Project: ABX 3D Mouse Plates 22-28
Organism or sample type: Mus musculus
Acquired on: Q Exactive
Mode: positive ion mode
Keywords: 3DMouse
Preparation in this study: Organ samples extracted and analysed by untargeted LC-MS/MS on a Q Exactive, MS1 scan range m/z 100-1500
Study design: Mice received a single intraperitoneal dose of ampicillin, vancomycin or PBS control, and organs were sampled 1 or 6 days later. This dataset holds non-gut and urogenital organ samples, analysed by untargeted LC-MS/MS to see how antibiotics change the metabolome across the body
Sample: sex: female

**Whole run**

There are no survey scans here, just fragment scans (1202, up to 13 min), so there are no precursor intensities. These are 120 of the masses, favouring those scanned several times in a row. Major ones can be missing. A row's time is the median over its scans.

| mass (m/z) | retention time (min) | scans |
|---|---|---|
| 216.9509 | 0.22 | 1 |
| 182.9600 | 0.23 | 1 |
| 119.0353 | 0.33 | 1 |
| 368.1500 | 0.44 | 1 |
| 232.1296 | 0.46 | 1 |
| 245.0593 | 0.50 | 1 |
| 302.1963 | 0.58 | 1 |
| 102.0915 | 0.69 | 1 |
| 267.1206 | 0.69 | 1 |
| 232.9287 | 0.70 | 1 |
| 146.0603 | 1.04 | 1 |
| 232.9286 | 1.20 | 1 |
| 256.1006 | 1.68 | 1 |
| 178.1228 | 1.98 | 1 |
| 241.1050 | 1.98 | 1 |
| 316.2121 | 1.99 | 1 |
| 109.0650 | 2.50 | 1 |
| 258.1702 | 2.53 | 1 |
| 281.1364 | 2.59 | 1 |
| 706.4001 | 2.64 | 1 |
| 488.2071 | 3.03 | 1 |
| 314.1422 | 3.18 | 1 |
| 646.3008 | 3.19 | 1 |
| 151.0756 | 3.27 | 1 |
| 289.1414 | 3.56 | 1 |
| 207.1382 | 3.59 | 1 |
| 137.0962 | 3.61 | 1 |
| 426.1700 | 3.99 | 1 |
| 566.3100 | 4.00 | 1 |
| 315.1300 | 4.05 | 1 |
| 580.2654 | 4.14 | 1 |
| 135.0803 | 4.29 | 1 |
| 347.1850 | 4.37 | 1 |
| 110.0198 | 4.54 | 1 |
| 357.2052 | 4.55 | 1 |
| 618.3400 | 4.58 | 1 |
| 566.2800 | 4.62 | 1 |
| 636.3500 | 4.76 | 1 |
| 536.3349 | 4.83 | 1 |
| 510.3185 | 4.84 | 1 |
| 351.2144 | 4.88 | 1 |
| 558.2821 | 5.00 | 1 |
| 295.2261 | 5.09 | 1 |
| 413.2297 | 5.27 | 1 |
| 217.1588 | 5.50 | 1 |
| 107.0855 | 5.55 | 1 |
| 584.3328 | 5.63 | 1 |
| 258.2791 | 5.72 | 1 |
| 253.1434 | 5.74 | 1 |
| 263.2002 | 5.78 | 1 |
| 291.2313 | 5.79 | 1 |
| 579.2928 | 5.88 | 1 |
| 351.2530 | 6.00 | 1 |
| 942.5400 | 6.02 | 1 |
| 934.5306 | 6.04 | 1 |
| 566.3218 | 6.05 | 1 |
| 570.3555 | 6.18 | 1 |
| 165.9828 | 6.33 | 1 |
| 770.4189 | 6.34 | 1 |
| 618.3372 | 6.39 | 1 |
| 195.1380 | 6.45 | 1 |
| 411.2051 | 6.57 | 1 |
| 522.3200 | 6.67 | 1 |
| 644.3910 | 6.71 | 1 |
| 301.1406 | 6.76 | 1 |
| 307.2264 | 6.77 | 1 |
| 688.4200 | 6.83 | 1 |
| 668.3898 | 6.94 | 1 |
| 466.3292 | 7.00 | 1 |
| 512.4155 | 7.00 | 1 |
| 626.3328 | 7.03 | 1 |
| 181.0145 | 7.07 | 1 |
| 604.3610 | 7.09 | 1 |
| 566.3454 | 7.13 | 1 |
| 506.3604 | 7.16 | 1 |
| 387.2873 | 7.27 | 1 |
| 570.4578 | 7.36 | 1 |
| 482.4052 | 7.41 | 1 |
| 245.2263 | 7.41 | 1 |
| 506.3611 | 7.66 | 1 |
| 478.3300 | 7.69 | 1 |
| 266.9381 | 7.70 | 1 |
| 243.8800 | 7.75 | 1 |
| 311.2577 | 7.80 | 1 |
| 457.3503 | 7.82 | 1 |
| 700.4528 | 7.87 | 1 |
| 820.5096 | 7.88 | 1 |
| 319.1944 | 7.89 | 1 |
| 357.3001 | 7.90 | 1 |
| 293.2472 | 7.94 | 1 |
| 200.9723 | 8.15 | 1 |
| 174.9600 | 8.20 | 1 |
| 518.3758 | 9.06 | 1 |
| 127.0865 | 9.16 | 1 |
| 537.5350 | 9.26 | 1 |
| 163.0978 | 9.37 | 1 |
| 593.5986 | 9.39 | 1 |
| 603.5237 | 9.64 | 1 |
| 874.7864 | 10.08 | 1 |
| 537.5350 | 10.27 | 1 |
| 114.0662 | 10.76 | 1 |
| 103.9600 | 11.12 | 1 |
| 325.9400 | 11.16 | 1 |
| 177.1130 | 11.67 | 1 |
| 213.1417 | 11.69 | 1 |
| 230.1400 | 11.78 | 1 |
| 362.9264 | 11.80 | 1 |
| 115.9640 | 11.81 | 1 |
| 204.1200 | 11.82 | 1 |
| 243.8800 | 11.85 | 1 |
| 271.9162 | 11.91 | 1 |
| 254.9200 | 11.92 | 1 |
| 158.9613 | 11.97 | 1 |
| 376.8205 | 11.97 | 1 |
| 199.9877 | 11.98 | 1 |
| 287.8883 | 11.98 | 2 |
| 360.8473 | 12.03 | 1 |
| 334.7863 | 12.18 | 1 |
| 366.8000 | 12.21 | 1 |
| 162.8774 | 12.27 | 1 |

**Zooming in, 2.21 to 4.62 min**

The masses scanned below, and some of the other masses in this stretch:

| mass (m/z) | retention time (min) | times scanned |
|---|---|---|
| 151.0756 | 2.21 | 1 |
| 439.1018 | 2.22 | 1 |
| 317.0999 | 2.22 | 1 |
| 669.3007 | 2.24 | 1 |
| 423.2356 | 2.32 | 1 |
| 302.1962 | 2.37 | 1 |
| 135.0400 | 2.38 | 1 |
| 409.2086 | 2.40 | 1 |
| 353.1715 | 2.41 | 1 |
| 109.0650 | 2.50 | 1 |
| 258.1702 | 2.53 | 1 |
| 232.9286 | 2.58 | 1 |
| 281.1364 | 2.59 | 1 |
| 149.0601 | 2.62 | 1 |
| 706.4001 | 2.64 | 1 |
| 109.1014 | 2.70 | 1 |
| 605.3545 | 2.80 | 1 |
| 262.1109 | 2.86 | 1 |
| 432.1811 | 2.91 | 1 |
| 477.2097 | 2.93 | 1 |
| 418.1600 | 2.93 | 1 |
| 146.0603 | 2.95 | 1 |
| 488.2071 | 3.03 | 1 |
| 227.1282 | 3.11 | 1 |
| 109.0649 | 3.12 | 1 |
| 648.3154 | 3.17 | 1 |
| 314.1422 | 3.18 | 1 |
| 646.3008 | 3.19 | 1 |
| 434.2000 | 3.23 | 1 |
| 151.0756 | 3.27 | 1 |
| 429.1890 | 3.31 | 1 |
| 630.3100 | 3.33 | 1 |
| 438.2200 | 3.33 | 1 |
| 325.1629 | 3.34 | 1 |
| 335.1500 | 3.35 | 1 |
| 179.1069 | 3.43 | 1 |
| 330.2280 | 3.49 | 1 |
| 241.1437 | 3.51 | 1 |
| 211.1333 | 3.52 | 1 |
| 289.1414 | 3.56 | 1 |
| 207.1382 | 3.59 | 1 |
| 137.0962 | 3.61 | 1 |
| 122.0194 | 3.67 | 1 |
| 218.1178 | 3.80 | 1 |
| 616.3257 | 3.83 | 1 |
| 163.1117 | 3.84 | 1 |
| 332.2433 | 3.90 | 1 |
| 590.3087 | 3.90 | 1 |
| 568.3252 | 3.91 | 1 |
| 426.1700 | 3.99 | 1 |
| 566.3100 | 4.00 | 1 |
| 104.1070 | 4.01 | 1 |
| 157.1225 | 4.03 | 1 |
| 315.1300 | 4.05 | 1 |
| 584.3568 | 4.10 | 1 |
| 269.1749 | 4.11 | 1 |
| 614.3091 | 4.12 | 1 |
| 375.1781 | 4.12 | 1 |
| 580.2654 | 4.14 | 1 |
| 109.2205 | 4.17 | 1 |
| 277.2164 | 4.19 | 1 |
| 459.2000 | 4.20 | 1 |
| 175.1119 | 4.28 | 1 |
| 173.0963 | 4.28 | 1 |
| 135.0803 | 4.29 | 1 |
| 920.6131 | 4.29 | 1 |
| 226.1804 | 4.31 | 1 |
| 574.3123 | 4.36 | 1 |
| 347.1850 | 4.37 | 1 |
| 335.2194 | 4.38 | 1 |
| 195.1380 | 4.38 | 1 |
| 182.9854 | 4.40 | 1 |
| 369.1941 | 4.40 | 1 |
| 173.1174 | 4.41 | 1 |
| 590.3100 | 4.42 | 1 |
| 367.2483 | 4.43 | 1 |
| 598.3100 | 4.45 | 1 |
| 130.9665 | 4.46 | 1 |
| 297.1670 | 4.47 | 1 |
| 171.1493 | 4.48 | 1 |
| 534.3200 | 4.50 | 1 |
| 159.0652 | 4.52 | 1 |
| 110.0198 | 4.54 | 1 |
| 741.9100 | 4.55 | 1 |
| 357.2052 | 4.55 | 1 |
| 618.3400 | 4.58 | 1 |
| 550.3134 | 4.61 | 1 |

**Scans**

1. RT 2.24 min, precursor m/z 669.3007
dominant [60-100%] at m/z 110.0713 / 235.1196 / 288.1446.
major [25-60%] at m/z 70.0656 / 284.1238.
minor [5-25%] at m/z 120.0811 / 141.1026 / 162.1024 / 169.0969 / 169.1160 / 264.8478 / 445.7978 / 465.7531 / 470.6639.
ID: Ion formula probably C31H41N8O9+. (p = 0.64).
Assigned peaks:
- 70.0656 C4H8N+
- 110.0713 C5H8N3+
- 120.0811 C8H10N+
- 141.1026 C7H13N2O+
- 162.1024 C9H12N3+
- 169.0969 C8H13N2O2+
- 235.1196 C11H15N4O2+
- 284.1238 C12H18N3O5+

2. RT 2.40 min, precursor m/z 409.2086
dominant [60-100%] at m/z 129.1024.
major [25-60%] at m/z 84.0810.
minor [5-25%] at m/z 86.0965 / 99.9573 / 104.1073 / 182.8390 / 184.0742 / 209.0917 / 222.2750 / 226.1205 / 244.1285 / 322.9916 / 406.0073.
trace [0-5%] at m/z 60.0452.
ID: [M+H]+ of C19H28N4O6; a weak lead is Asp-Lys-Phe, NCCCCC(NC(=O)C(N)CC(=O)O)C(=O)NC(Cc1ccccc1)C(=O)O or something close to it. (p = 0.70).
Assigned peaks:
- 60.0452 C2H6NO+
- 84.0810 C5H10N+
- 86.0965 C5H12N+
- 104.1073 C5H14NO+
- 129.1024 C6H13N2O+
- 209.0917 C10H13N2O3+
- 244.1285 C10H18N3O4+

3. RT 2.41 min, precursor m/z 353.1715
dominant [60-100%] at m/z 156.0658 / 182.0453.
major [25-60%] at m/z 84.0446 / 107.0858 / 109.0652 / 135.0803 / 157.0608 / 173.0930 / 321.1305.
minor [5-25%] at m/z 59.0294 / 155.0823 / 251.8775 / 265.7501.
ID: Formula candidates: C17H25N2O6+ 0.23. Low-mass fragments fit 157.0608 C6H9N2O3+, 156.0658 C7H10NO3+, 109.0652 C7H9O+, 107.0858 C8H11+, 84.0446 C4H6NO+. Often a marker: 84.0446 (glutamate or glutamine fragment); isomers are possible.

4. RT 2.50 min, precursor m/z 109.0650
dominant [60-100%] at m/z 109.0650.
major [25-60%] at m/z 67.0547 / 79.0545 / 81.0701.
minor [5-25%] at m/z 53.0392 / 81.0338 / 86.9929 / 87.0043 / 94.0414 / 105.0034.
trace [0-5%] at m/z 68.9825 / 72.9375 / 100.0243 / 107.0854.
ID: Likely formula C7H8O ([M+H]+, ion C7H9O+). (p = 0.82).
Assigned peaks:
- 53.0392 C4H5+
- 67.0547 C5H7+
- 79.0545 C6H7+
- 81.0338 C5H5O+
- 81.0701 C6H9+
- 94.0414 C6H6O+•
- 109.0650 C7H9O+ (precursor)

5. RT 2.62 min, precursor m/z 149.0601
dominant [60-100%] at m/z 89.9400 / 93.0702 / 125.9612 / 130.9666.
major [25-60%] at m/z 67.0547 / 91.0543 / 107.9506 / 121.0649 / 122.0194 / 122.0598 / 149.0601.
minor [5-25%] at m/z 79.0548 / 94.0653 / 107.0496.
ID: Ion formula probably C9H9O2+. May be an in-source fragment.

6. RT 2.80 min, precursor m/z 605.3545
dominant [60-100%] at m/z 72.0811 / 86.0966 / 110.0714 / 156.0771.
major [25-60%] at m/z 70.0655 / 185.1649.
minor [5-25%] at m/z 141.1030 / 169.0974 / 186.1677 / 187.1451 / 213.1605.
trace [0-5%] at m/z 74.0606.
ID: Low-mass fragments fit 169.0974 C8H13N2O2+, 156.0771 C6H10N3O2+, 141.1030 C7H13N2O+, 110.0714 C5H8N3+, 86.0966 C5H12N+, 72.0811 C4H10N+, 70.0655 C4H8N+. Often a marker: 110.0714 (histidine immonium), 70.0655 (proline immonium); isomers are possible.

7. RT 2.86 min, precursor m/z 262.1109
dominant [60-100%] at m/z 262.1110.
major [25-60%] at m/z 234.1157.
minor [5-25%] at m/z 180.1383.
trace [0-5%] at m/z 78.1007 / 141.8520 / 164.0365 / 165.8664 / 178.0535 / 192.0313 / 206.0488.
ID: Formula candidates: C11H20NO4S+ 0.70. If right, neutral C11H19NO4S, [M+H]+. Assuming C11H20NO4S+: peaks explained: 234.1157 C10H20NO3S+, 206.0488 C7H12NO4S+, 180.1383 C11H18NO+, 178.0535 C6H12NO3S+. Losses from the precursor: CO to 234.1157, C4H8 to 206.0488.

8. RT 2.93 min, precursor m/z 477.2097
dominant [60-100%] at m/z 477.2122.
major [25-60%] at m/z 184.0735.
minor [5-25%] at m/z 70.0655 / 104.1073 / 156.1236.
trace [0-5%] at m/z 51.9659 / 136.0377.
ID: Low-mass fragments fit 104.1073 C5H14NO+, 70.0655 C4H8N+. Often a marker: 104.1073 (choline), 70.0655 (proline immonium); isomers are possible.

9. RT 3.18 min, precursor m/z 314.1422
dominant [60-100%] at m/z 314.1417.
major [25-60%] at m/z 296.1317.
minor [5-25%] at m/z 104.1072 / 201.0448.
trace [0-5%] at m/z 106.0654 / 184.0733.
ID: Ion formula probably C15H24NO4S+. (p = 0.63).
Assigned peaks:
- 104.1072 C5H14NO+
- 106.0654 C7H8N+
- 201.0448 C8H11NO3S+•
- 296.1317 C15H22NO3S+
- 314.1417 C15H24NO4S+ (precursor)

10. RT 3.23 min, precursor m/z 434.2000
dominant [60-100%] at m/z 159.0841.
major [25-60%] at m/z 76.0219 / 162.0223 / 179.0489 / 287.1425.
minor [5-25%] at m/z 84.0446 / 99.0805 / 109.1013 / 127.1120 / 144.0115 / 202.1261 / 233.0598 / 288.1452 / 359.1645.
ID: Formula candidates: C23H32NO5S+ 0.78. Assuming C23H32NO5S+: assigned ions: 287.1425 C21H19O+, 233.0598 C16H9O2+, 202.1261 C10H20NOS+, 179.0489 C13H7O+, 162.0223 C5H8NO3S+, 159.0841 C8H15OS+, 144.0115 C5H6NO2S+, 127.1120 C8H15O+, 109.1013 C8H13+, 99.0805 C6H11O+, 84.0446 C4H6NO+, 76.0219 C2H6NS+.

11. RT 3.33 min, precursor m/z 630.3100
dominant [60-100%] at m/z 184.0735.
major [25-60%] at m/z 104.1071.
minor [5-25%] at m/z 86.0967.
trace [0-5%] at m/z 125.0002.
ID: Formula candidates: C23H53NO16P+ 0.85. Assuming C23H53NO16P+: peaks explained: 184.0735 C5H15NO4P+, 125.0002 C2H6O4P+, 104.1071 C5H14NO+, 86.0967 C5H12N+.

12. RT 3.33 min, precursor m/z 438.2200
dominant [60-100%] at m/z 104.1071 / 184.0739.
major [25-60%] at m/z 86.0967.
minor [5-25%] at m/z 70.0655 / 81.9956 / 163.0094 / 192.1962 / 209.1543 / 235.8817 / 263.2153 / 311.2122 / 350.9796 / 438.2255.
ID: Low-mass fragments fit 104.1071 C5H14NO+, 86.0967 C5H12N+, 70.0655 C4H8N+. Often a marker: 104.1071 (choline); isomers are possible.

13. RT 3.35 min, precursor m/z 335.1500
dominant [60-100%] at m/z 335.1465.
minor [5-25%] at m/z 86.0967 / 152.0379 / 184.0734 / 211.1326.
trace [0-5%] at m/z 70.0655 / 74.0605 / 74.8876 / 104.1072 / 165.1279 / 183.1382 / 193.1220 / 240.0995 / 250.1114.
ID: Low-mass fragments fit 165.1279 C11H17O+, 104.1072 C5H14NO+, 86.0967 C5H12N+, 74.0605 C3H8NO+, 70.0655 C4H8N+. Often a marker: 104.1072 (choline); isomers are possible.

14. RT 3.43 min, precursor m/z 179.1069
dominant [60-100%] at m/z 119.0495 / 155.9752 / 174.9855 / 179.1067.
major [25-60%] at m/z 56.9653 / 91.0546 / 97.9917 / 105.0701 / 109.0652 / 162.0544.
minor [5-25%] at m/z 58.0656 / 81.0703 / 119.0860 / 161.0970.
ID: Composition C11H15O2+; not identified further. (p = 0.99).
Assigned peaks:
- 81.0703 C6H9+
- 91.0546 C7H7+
- 105.0701 C8H9+
- 109.0652 C7H9O+
- 119.0495 C8H7O+
- 119.0860 C9H11+
- 161.0970 C11H13O+
- 179.1067 C11H15O2+ (precursor)

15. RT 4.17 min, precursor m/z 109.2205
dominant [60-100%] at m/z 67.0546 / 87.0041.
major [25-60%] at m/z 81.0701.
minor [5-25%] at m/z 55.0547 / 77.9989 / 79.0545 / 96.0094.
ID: Unknown.

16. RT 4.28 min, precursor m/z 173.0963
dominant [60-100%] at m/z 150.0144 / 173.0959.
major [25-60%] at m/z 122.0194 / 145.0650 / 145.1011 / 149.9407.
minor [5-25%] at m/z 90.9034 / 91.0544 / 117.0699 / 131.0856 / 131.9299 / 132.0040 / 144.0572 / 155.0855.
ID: Composition C12H13O+; not identified further.

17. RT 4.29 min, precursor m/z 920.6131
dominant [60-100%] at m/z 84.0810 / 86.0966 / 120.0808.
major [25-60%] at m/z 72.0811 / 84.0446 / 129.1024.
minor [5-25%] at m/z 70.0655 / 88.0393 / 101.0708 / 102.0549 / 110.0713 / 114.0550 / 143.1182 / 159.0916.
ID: Low-mass fragments fit 159.0916 C10H11N2+, 143.1182 C7H15N2O+, 129.1024 C6H13N2O+, 120.0808 C8H10N+, 114.0550 C5H8NO2+, 110.0713 C5H8N3+, 102.0549 C4H8NO2+, 101.0708 C4H9N2O+, 88.0393 C3H6NO2+, 86.0966 C5H12N+, 84.0810 C5H10N+, 84.0446 C4H6NO+, 72.0811 C4H10N+, 70.0655 C4H8N+. Often a marker: 120.0808 (phenylalanine immonium), 110.0713 (histidine immonium), 86.0966 (leucine or isoleucine immonium); isomers are possible.

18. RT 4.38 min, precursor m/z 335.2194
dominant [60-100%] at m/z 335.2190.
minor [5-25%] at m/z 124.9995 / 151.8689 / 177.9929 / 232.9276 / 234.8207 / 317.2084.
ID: Ion formula probably C18H32NaO4+.

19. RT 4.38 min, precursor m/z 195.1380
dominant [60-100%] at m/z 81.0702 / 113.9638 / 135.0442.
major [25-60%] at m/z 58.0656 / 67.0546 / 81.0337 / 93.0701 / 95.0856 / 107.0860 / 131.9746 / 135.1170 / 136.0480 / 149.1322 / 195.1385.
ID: Composition C12H19O2+; not identified further. (p = 1.00).
Assigned peaks:
- 67.0546 C5H7+
- 81.0337 C5H5O+
- 81.0702 C6H9+
- 93.0701 C7H9+
- 95.0856 C7H11+
- 107.0860 C8H11+
- 135.1170 C10H15+
- 149.1322 C11H17+
- 195.1385 C12H19O2+ (precursor)

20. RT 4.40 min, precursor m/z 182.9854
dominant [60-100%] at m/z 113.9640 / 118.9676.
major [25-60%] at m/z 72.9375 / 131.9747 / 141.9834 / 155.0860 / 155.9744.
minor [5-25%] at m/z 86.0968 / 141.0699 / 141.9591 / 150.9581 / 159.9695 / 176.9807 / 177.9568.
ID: Likely inorganic or metal-containing ion. (p = 0.80)

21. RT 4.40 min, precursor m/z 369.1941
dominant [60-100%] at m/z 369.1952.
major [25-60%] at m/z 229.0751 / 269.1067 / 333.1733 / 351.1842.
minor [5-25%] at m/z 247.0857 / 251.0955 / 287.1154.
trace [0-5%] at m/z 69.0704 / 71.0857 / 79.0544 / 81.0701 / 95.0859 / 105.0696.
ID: Formula candidates: C16H33O7S+ 0.88; C16H35O5P2+ 0.10. If right, neutral C16H32O7S, [M+H]+. Assuming C16H33O7S+: fragments: 351.1842 C16H31O6S+, 333.1733 C16H29O5S+, 287.1154 C10H23O7S+, 269.1067 C10H21O6S+, 251.0955 C10H19O5S+, 229.0751 C7H17O6S+, 105.0696 C8H9+, 95.0859 C7H11+, 81.0701 C6H9+, 79.0544 C6H7+, 71.0857 C5H11+, 69.0704 C5H9+. Losses from the precursor: H2O to 351.1842, 2 H2O to 333.1733.

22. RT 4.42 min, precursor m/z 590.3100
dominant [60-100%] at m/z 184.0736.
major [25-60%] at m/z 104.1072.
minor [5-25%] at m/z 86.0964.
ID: Ion formula probably C28H49NO10P+. (p = 0.75).
Assigned peaks:
- 86.0964 C5H12N+
- 104.1072 C5H14NO+
- 184.0736 C5H15NO4P+

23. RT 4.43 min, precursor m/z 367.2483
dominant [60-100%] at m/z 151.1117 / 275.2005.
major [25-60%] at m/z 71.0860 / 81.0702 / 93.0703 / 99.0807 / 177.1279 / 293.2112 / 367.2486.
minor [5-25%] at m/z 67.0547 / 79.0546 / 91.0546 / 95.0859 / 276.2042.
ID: Likely formula C21H34O5 ([M+H]+, ion C21H35O5+). (p = 0.85).
Assigned peaks:
- 67.0547 C5H7+
- 71.0860 C5H11+
- 79.0546 C6H7+
- 81.0702 C6H9+
- 91.0546 C7H7+
- 93.0703 C7H9+
- 95.0859 C7H11+
- 99.0807 C6H11O+
- 151.1117 C10H15O+
- 177.1279 C12H17O+
- 275.2005 C18H27O2+
- 293.2112 C18H29O3+
- 367.2486 C21H35O5+ (precursor)

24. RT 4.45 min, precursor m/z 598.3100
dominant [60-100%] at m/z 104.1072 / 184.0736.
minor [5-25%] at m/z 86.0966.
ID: Ion formula probably C28H50NNaO9P+. Another ion of the same compound would help confirm this. (p = 0.63).
Assigned peaks:
- 86.0966 C5H12N+
- 104.1072 C5H14NO+

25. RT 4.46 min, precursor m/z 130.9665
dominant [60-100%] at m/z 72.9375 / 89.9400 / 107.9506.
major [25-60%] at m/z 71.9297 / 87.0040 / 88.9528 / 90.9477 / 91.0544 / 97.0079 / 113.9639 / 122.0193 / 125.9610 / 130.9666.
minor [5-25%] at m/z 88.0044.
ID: Reads as iron adduct ion (FeC2H5NO2+). (p = 0.97)

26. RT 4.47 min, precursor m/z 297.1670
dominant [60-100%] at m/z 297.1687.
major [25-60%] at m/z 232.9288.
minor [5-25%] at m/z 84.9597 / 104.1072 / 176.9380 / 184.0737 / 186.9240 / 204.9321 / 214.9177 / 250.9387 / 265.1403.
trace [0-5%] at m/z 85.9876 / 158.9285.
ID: Likely inorganic or metal-containing ion. A better scan would help confirm this. (p = 0.78)

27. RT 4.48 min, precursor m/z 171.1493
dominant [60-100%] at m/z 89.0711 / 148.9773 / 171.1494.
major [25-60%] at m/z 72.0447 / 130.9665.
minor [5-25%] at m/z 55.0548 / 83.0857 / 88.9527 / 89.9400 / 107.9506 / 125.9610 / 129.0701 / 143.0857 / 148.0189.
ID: Ion formula probably C9H19N2O+. Some main peaks are unassigned, so the spectrum may be mixed.

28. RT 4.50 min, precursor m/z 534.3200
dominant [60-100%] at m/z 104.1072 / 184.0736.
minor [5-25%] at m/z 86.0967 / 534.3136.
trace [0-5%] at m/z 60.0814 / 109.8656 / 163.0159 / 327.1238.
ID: Probably PC 18:2, C26H48NO8P, as [M+H]+. (p = 0.88).
Assigned peaks:
- 60.0814 C3H10N+
- 86.0967 C5H12N+
- 104.1072 C5H14NO+
- 163.0159 C5H8O4P+
- 184.0736 C5H15NO4P+
- 534.3136 C26H49NO8P+ (precursor)

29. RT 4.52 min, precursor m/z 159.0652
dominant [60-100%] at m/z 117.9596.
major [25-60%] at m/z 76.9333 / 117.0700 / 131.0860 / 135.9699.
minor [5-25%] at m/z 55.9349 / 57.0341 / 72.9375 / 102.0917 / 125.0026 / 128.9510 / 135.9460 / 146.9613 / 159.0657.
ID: Ion formula probably C7H11O4+. A better scan would help confirm this. Some main peaks are unassigned, so the spectrum may be mixed.

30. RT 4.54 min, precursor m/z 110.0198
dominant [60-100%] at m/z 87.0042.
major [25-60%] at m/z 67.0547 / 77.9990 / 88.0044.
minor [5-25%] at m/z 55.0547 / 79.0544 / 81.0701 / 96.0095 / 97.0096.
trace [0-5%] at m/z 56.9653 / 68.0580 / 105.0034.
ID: Likely inorganic or metal-containing ion. A better scan would help confirm this. (p = 0.89)

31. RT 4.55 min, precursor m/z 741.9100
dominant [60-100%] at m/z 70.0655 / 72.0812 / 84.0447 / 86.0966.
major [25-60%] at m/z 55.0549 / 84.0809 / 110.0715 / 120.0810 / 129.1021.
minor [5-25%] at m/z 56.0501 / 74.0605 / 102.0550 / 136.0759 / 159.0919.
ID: Low-mass fragments fit 159.0919 C10H11N2+, 136.0759 C8H10NO+, 120.0810 C8H10N+, 110.0715 C5H8N3+, 102.0550 C4H8NO2+, 86.0966 C5H12N+, 84.0809 C5H10N+, 84.0447 C4H6NO+, 74.0605 C3H8NO+, 72.0812 C4H10N+, 70.0655 C4H8N+, 56.0501 C3H6N+, 55.0549 C4H7+. Often a marker: 159.0919 (tryptophan immonium), 136.0759 (tyrosine immonium), 120.0810 (phenylalanine immonium); isomers are possible.

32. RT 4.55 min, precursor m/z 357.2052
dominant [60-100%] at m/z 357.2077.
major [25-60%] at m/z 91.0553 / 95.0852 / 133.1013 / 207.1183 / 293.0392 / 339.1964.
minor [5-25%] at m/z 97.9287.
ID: Ion formula probably C22H29O4+. (p = 0.74).
Possible structures for C22H28O4 [M+H]+ (probability):
- Oc1ccc(C2CCCC3(C2)OOC2(O3)C3CC4CC(C3)CC2C4)cc1: 0.10
- Oc1ccccc1C1CCC2(CC1)OOC1(O2)C2CC3CC(C2)CC1C3: 0.06
- Oc1cccc(C2CCCC3(C2)OOC2(O3)C3CC4CC(C3)CC2C4)c1: 0.04
- not listed: 0.80
Assigned peaks:
- 91.0553 C7H7+
- 95.0852 C7H11+
- 133.1013 C10H13+
- 339.1964 C22H27O3+
- 357.2077 C22H29O4+ (precursor)

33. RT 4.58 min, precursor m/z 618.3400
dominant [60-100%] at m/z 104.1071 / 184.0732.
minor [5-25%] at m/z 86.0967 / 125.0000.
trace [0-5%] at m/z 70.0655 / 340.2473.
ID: Ion formula probably C30H53NO10P+. Another ion of the same compound would help confirm this. (p = 0.76).
Assigned peaks:
- 70.0655 C4H8N+
- 86.0967 C5H12N+
- 104.1071 C5H14NO+
- 125.0000 C2H6O4P+
- 184.0732 C5H15NO4P+
- 340.2473 C19H34NO4+

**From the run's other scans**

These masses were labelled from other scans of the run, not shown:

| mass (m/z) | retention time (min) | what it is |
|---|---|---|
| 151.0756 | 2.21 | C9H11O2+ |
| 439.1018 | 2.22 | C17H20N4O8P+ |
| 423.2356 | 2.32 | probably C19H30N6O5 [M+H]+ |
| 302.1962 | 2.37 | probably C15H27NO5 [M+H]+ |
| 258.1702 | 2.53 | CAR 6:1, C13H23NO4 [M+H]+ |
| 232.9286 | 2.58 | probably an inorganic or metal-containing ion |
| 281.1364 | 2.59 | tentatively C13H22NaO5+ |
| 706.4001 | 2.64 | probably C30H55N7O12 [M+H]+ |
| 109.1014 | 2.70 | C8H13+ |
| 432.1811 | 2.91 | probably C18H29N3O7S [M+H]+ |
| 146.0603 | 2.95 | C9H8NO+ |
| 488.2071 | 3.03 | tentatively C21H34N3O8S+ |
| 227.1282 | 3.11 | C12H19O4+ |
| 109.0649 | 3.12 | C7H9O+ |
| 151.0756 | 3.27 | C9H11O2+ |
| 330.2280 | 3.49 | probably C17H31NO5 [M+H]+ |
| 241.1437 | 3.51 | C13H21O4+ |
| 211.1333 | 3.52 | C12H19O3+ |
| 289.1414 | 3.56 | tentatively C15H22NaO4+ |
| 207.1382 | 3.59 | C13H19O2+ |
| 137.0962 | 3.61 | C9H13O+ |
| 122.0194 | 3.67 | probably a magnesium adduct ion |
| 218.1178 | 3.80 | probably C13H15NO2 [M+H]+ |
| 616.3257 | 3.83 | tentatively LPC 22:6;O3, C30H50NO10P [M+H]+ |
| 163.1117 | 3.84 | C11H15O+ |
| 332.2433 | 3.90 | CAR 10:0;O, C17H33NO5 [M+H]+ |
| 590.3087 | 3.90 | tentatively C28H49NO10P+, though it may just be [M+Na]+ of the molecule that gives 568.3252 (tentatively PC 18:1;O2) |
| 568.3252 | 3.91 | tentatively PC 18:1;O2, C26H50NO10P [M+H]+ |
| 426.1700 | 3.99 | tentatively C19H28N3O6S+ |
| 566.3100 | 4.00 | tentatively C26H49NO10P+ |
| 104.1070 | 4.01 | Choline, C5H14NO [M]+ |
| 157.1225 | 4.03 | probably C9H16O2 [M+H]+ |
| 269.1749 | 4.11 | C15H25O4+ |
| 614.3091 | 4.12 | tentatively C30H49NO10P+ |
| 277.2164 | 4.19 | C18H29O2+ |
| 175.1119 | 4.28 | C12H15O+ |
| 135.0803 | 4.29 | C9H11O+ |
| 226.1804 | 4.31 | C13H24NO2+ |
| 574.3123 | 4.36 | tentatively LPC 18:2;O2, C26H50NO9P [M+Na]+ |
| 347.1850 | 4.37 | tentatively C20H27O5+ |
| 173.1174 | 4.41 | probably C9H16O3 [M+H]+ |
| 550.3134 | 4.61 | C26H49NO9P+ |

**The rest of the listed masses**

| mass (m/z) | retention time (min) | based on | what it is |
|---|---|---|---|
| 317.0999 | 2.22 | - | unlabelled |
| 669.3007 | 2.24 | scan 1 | tentatively C31H41N8O9+ |
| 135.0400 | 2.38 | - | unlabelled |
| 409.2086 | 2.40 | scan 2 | tentatively Asp-Lys-Phe or an isomer, C19H28N4O6 [M+H]+ |
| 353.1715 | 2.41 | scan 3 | unlabelled |
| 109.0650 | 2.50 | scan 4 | probably C7H8O [M+H]+ |
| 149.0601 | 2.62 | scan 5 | tentatively C9H9O2+ |
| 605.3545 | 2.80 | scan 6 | unlabelled |
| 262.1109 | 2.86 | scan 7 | unlabelled |
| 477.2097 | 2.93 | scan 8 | unlabelled |
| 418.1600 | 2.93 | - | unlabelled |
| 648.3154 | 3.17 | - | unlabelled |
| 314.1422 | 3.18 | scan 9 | tentatively C15H24NO4S+ |
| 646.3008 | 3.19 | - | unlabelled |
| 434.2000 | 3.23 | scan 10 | unlabelled |
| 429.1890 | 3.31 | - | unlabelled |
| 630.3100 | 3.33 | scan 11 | unlabelled |
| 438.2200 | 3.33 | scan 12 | unlabelled |
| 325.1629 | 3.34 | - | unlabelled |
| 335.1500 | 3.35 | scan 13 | unlabelled |
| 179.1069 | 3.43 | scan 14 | C11H15O2+ |
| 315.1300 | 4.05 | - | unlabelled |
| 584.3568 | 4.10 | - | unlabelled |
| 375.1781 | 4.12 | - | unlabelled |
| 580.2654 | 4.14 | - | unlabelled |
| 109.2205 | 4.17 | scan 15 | unlabelled |
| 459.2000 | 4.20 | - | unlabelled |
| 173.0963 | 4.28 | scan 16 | probably C12H13O+ |
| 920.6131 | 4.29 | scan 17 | unlabelled |
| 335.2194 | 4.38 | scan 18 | tentatively C18H32NaO4+ |
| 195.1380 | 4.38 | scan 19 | C12H19O2+ |
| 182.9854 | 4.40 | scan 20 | probably an inorganic or metal-containing ion |
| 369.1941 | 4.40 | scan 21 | unlabelled |
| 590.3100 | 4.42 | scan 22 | tentatively C28H49NO10P+ |
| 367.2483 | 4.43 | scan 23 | probably C21H34O5 [M+H]+ |
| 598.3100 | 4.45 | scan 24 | tentatively C28H50NNaO9P+ |
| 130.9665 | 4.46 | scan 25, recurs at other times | probably an iron adduct ion (perhaps background, or a peak's tail) |
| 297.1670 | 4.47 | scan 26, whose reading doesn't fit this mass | unlabelled |
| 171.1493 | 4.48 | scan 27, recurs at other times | tentatively C9H19N2O+ (the spectrum may be mixed) (perhaps background, or a peak's tail) |
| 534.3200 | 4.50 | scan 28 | likely PC 18:2, C26H48NO8P [M+H]+ |
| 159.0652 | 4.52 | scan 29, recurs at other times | tentatively C7H11O4+ (the spectrum may be mixed) (perhaps background, or a peak's tail) |
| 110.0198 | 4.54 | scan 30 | probably an inorganic or metal-containing ion |
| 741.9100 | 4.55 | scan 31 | unlabelled |
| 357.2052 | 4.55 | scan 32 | tentatively C22H29O4+ |
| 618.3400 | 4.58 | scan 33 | tentatively C30H53NO10P+ |